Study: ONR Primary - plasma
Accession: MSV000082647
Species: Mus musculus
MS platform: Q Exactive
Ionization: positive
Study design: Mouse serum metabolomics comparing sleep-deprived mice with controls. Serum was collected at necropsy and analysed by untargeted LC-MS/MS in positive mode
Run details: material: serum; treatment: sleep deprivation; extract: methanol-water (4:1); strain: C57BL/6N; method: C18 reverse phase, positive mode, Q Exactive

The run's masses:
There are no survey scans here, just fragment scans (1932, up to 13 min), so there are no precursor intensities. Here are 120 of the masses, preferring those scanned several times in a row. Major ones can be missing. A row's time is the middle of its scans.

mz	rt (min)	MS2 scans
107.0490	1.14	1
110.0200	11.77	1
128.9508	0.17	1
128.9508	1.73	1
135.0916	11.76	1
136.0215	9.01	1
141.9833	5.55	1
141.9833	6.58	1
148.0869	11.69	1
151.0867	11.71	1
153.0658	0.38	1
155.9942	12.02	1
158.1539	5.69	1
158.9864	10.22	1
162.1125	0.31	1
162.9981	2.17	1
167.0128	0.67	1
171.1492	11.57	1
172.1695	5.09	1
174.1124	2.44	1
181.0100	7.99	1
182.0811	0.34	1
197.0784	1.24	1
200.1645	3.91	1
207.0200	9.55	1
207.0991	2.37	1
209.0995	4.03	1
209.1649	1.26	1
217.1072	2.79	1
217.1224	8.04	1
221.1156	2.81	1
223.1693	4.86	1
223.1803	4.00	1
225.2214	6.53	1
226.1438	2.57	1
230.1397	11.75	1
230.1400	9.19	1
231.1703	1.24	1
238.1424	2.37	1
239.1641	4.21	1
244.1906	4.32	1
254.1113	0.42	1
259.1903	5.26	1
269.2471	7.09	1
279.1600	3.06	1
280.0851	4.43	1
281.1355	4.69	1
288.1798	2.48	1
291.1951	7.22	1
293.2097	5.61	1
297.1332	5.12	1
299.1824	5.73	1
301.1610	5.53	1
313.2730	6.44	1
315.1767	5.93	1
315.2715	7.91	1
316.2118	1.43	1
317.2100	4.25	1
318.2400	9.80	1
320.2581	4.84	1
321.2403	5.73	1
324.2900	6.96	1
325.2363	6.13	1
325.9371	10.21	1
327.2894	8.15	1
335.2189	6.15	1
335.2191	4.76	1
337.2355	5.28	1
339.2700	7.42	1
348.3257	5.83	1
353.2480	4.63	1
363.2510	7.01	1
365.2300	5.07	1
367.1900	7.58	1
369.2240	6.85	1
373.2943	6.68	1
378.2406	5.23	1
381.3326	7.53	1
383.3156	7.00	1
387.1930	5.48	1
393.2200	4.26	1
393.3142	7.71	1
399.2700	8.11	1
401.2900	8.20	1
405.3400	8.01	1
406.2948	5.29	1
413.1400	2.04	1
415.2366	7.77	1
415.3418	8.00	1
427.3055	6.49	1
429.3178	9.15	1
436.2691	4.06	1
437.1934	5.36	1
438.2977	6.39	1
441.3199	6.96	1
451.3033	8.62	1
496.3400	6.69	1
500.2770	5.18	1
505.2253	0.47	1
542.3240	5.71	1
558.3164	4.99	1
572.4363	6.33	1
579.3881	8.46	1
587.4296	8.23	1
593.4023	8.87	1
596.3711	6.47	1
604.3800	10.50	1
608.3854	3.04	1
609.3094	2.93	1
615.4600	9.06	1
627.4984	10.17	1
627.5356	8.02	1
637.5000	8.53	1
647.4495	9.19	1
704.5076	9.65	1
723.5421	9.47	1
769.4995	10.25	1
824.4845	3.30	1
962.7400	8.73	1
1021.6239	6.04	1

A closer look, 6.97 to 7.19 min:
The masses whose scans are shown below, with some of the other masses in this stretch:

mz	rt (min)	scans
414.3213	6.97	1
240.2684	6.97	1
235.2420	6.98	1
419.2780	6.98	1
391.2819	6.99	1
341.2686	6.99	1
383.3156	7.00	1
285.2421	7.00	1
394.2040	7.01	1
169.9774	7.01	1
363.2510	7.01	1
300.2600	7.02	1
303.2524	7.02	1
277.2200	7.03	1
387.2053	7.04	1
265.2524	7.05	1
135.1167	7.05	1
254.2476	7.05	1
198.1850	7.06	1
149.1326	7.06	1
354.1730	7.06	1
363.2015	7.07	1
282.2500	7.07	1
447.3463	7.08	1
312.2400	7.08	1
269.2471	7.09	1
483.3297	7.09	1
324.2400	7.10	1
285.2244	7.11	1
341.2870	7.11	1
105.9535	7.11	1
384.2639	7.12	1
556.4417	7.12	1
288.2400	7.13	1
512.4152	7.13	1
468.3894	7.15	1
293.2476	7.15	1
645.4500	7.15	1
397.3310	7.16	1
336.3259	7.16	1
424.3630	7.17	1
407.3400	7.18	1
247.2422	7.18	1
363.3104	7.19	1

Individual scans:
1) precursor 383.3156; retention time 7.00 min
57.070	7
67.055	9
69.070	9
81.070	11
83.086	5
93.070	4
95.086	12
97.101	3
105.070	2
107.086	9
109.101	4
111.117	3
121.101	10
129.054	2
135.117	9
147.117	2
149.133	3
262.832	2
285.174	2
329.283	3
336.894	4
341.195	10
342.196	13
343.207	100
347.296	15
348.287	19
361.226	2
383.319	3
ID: Tentative composition C23H43O4+. Some main peaks are unassigned, so the spectrum may be mixed.

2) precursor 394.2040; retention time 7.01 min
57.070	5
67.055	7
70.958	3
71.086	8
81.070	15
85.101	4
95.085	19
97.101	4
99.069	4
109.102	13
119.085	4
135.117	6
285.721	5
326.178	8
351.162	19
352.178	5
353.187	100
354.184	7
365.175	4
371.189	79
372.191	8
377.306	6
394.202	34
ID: Small ions: 135.117 C10H15+, 109.102 C8H13+, 95.085 C7H11+, 81.070 C6H9+, 71.086 C5H11+, 67.055 C5H7+, 57.070 C4H9+. Formula: undetermined. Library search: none.

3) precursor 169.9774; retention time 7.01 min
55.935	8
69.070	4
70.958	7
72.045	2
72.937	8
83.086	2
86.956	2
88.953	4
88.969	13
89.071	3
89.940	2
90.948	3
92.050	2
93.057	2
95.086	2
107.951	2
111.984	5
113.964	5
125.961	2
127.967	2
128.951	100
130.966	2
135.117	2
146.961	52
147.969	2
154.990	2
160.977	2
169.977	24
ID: Reads as inorganic or metal-containing ion. (p = 0.80)

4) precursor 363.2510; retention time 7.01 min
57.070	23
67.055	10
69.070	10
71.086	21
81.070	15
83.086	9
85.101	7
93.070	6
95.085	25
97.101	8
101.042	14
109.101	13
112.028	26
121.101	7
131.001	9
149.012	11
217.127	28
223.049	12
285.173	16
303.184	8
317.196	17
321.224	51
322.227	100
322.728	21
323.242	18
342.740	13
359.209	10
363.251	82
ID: Small ions: 121.101 C9H13+, 109.101 C8H13+, 97.101 C7H13+, 95.085 C7H11+, 93.070 C7H9+, 85.101 C6H13+, 83.086 C6H11+, 81.070 C6H9+, 71.086 C5H11+, 69.070 C5H9+, 67.055 C5H7+, 57.070 C4H9+. Formula: undetermined. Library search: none.

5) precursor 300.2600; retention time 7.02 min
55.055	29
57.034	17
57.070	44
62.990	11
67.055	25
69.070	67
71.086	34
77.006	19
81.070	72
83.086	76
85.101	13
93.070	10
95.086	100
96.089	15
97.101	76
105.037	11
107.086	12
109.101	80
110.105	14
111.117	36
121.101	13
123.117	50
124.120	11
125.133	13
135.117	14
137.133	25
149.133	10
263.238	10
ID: Small ions: 97.101 C7H13+, 95.086 C7H11+, 93.070 C7H9+, 85.101 C6H13+, 83.086 C6H11+, 81.070 C6H9+, 71.086 C5H11+, 69.070 C5H9+, 67.055 C5H7+, 57.070 C4H9+, 57.034 C3H5O+, 55.055 C4H7+. Formula: undetermined. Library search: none.

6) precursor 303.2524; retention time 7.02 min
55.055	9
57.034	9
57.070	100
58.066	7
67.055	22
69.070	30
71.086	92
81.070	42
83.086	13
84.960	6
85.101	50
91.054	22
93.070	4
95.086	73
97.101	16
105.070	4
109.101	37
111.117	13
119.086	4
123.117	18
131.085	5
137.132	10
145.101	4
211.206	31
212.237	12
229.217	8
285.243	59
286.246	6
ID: C17H34O4, seen as [M+H]+: MG 14:0. Compound class: monoacylglycerol.
Peak assignments: 285.243 C17H33O3+ (loss of H2O); 229.217 C14H29O2+ (loss of C3H6O2); 211.206 C14H27O+ (loss of C3H8O3); 137.132 C10H17+; 123.117 C9H15+; 111.117 C8H15+; 109.101 C8H13+; 97.101 C7H13+; 95.086 C7H11+; 85.101 C6H13+; 83.086 C6H11+; 81.070 C6H9+; 71.086 C5H11+; 69.070 C5H9+; 67.055 C5H7+; 57.070 C4H9+; 57.034 C3H5O+; 55.055 C4H7+

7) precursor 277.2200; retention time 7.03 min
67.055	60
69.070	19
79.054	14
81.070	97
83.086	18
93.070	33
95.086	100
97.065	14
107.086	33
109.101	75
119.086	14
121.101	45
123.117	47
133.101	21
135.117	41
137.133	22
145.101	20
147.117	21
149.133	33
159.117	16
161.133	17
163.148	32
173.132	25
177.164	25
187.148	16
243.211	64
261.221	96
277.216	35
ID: Small ions: 69.070 C5H9+, 67.055 C5H7+. Formula: undetermined. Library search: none.

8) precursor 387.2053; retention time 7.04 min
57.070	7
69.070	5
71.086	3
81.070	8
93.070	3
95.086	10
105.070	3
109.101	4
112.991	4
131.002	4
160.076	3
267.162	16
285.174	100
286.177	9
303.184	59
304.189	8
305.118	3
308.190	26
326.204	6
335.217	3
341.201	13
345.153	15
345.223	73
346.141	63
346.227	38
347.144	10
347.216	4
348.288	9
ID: Mass differences fit CH2O2 to 341.201. Small ions: 95.086 C7H11+, 81.070 C6H9+, 57.070 C4H9+. Formula: undetermined. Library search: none.

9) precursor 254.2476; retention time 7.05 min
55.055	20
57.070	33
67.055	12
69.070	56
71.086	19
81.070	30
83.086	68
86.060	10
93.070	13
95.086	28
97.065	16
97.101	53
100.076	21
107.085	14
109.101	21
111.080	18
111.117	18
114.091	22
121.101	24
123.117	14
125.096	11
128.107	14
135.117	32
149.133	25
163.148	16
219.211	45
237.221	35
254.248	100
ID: C16H32NO+; most likely C16H31NO as [M+H]+. No structure assigned. (p = 0.75). Class: Fatty Acyls.
Peak assignments: 254.248 C16H32NO+ (precursor); 237.221 C16H29O+ (loss of NH3); 219.211 C16H27+ (loss of H2O + NH3); 135.117 C10H15+; 128.107 C7H14NO+; 125.096 C8H13O+; 123.117 C9H15+; 121.101 C9H13+; 114.091 C6H12NO+; 111.117 C8H15+; 111.080 C7H11O+; 109.101 C8H13+; 107.085 C8H11+; 100.076 C5H10NO+; 97.101 C7H13+; 97.065 C6H9O+; 95.086 C7H11+; 93.070 C7H9+; 86.060 C4H8NO+; 83.086 C6H11+; 81.070 C6H9+; 71.086 C5H11+; 69.070 C5H9+; 67.055 C5H7+; 57.070 C4H9+; 55.055 C4H7+

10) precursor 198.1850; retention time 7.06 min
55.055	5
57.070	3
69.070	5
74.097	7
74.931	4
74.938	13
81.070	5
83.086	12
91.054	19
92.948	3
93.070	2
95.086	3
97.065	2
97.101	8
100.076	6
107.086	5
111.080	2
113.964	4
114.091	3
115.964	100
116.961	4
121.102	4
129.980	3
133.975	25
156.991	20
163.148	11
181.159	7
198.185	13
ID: The ion is C12H24NO+. Some main peaks are unassigned, so the spectrum may be mixed.

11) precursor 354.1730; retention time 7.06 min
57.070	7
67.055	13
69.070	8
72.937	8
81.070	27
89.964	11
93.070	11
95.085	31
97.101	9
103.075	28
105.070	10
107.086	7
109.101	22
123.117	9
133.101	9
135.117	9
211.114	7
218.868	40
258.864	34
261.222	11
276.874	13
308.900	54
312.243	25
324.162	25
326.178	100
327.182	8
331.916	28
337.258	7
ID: Tentative composition C18H28NO4S+. This spectrum alone may not be enough to confirm it. (p = 0.53).
Peak assignments: 326.178 C17H28NO3S+ (loss of CO); 324.162 C17H26NO3S+ (loss of CH2O); 135.117 C10H15+; 133.101 C10H13+; 123.117 C9H15+; 109.101 C8H13+; 107.086 C8H11+; 105.070 C8H9+; 103.075 C5H11O2+; 97.101 C7H13+; 95.085 C7H11+; 93.070 C7H9+; 89.964 CNO2S+; 81.070 C6H9+; 69.070 C5H9+; 67.055 C5H7+; 57.070 C4H9+

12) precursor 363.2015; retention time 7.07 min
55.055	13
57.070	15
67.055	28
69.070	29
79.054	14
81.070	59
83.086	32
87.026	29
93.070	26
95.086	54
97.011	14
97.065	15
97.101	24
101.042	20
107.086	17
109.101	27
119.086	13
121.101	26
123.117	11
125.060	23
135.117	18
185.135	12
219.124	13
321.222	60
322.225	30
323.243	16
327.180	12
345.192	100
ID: Mass differences fit H2O to 345.192, 2 H2O to 327.180. Small ions: 135.117 C10H15+, 125.060 C7H9O2+, 123.117 C9H15+, 121.101 C9H13+, 119.086 C9H11+, 109.101 C8H13+, 107.086 C8H11+, 97.101 C7H13+, 97.065 C6H9O+, 95.086 C7H11+, 93.070 C7H9+, 83.086 C6H11+, 81.070 C6H9+, 79.054 C6H7+, 69.070 C5H9+, 67.055 C5H7+, 57.070 C4H9+, 55.055 C4H7+. Formula: undetermined. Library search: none.

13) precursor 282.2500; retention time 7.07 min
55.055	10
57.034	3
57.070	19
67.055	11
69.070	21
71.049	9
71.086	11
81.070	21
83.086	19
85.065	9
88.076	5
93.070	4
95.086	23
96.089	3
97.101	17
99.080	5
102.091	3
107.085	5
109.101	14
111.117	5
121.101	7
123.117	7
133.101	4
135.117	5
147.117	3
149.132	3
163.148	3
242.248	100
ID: Small ions: 88.076 C4H10NO+, 81.070 C6H9+, 71.086 C5H11+, 71.049 C4H7O+, 69.070 C5H9+, 67.055 C5H7+, 57.070 C4H9+, 55.055 C4H7+. Formula: undetermined. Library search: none.

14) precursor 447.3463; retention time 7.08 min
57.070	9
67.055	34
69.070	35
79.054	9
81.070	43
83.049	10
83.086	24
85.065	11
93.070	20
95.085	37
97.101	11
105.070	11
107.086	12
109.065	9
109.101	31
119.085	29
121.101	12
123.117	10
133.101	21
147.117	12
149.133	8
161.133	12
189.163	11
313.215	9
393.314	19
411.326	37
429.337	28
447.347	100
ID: The ion is C28H47O4+. (p = 0.97).
Peak assignments: 447.347 C28H47O4+ (precursor); 429.337 C28H45O3+ (loss of H2O); 411.326 C28H43O2+ (loss of 2 H2O); 393.314 C28H41O+ (loss of 3 H2O); 189.163 C14H21+; 161.133 C12H17+; 149.133 C11H17+; 147.117 C11H15+; 133.101 C10H13+; 123.117 C9H15+; 121.101 C9H13+; 119.085 C9H11+; 109.101 C8H13+; 109.065 C7H9O+; 107.086 C8H11+; 105.070 C8H9+; 97.101 C7H13+; 95.085 C7H11+; 93.070 C7H9+; 85.065 C5H9O+; 83.086 C6H11+; 83.049 C5H7O+; 81.070 C6H9+; 79.054 C6H7+; 69.070 C5H9+; 67.055 C5H7+; 57.070 C4H9+

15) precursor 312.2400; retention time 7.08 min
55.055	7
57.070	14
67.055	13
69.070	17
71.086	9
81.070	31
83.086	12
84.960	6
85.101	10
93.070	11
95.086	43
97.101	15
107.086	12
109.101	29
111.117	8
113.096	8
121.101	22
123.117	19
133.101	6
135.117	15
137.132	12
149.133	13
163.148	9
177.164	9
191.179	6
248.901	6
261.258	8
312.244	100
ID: Small ions: 163.148 C12H19+, 149.133 C11H17+, 137.132 C10H17+, 135.117 C10H15+, 133.101 C10H13+, 123.117 C9H15+, 121.101 C9H13+, 111.117 C8H15+, 109.101 C8H13+, 107.086 C8H11+, 97.101 C7H13+, 95.086 C7H11+, 93.070 C7H9+, 85.101 C6H13+, 83.086 C6H11+, 81.070 C6H9+, 71.086 C5H11+, 69.070 C5H9+, 67.055 C5H7+, 57.070 C4H9+, 55.055 C4H7+. Formula: undetermined. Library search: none.

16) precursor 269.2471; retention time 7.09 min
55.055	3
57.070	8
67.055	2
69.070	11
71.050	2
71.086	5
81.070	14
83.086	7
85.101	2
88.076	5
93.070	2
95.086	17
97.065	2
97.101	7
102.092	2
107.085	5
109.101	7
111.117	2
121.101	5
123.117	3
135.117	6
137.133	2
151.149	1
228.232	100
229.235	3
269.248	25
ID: The ion is C17H33O2+. Some main peaks are unassigned, so the spectrum may be mixed.

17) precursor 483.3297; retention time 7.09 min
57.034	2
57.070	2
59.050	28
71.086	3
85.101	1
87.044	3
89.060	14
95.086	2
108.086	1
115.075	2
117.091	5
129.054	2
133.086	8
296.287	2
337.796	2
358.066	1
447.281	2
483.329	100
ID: Small ions: 133.086 C6H13O3+, 129.054 C6H9O3+, 115.075 C6H11O2+, 95.086 C7H11+, 89.060 C4H9O2+, 87.044 C4H7O2+, 71.086 C5H11+, 59.050 C3H7O+, 57.070 C4H9+, 57.034 C3H5O+. Often a marker: 133.086 (polyethylene glycol unit), 89.060 (polyethylene glycol unit); isomers are possible. Candidate ion formulas, none certain: C27H47O7+ 0.28. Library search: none.

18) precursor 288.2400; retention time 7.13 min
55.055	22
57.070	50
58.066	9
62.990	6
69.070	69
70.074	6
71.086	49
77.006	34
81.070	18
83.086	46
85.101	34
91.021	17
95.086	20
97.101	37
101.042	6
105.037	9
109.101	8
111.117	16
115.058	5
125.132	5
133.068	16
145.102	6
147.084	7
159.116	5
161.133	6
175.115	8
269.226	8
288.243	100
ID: Small ions: 125.132 C9H17+, 111.117 C8H15+, 109.101 C8H13+, 97.101 C7H13+, 95.086 C7H11+, 85.101 C6H13+, 83.086 C6H11+, 81.070 C6H9+, 71.086 C5H11+, 69.070 C5H9+, 58.066 C3H8N+, 57.070 C4H9+, 55.055 C4H7+. Formula: undetermined. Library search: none.

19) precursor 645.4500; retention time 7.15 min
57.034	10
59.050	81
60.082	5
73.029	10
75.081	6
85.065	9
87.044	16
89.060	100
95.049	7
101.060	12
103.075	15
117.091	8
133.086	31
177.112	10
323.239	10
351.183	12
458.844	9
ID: Small ions: 133.086 C6H13O3+, 117.091 C6H13O2+, 103.075 C5H11O2+, 101.060 C5H9O2+, 95.049 C6H7O+, 89.060 C4H9O2+, 87.044 C4H7O2+, 85.065 C5H9O+, 73.029 C3H5O2+, 59.050 C3H7O+, 57.034 C3H5O+. Often a marker: 133.086 (polyethylene glycol unit), 89.060 (polyethylene glycol unit); isomers are possible. Formula: undetermined. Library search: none.

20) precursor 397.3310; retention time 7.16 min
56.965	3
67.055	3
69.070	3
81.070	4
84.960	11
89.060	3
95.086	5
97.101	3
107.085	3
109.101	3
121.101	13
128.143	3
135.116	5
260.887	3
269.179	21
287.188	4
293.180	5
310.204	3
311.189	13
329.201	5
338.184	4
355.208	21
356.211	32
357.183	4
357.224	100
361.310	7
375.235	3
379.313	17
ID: Tentative composition C24H45O4+. Some main peaks are unassigned, so the spectrum may be mixed.

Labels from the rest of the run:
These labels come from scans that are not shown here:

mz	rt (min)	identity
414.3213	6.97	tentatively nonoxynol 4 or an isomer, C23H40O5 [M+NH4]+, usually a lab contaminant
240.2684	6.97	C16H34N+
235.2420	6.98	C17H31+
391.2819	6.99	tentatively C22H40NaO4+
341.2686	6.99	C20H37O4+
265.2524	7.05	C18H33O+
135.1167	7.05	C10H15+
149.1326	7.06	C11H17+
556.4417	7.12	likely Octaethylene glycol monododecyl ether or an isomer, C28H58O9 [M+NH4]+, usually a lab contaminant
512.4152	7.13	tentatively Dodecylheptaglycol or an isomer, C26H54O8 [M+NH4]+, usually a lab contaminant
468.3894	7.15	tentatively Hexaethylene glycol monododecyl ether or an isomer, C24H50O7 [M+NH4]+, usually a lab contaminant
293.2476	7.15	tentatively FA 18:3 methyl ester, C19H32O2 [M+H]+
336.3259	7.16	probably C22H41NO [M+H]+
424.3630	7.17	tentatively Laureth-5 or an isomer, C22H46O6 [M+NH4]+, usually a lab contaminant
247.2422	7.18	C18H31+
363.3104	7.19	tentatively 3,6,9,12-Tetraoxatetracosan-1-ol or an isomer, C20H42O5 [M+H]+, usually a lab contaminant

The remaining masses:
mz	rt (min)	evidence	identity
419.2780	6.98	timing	probably [M+Na]+ of the molecule that gives 414.3213 (tentatively nonoxynol 4 or an isomer), usually a lab contaminant
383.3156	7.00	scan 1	tentatively C23H43O4+ (the spectrum may be mixed)
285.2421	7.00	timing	probably [M+H-H2O]+ of the molecule that gives 303.2524 (putatively MG 14:0)
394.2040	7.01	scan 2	unassigned
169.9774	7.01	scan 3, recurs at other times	probably an inorganic or metal-containing ion (perhaps background, or a peak's tail)
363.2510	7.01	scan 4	unassigned
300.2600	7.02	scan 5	unassigned
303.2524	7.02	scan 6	putatively MG 14:0, C17H34O4 [M+H]+
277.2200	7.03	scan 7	unassigned
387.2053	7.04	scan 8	unassigned
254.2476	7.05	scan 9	probably C16H31NO [M+H]+
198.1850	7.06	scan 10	probably C12H24NO+ (the spectrum may be mixed)
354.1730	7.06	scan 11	tentatively C18H28NO4S+
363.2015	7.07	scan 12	unassigned
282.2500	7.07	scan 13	unassigned
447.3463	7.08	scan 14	C28H47O4+
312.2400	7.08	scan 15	unassigned
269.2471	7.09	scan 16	probably C17H33O2+ (the spectrum may be mixed)
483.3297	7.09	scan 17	unassigned
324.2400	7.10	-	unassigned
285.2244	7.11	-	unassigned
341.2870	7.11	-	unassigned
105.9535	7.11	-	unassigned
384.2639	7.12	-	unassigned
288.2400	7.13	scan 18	unassigned
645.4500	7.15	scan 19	unassigned
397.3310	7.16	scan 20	tentatively C24H45O4+ (the spectrum may be mixed)
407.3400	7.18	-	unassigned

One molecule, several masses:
- At 6.97 min, 2 masses probably come from one molecule, tentatively nonoxynol 4 or an isomer (C23H40O5), usually a lab contaminant: 414.3213 [M+NH4]+ and 419.2780 [M+Na]+.
- At 7.02 min, 2 masses probably come from one molecule, putatively MG 14:0 (C17H34O4): 303.2524 [M+H]+ and 285.2421 [M+H-H2O]+.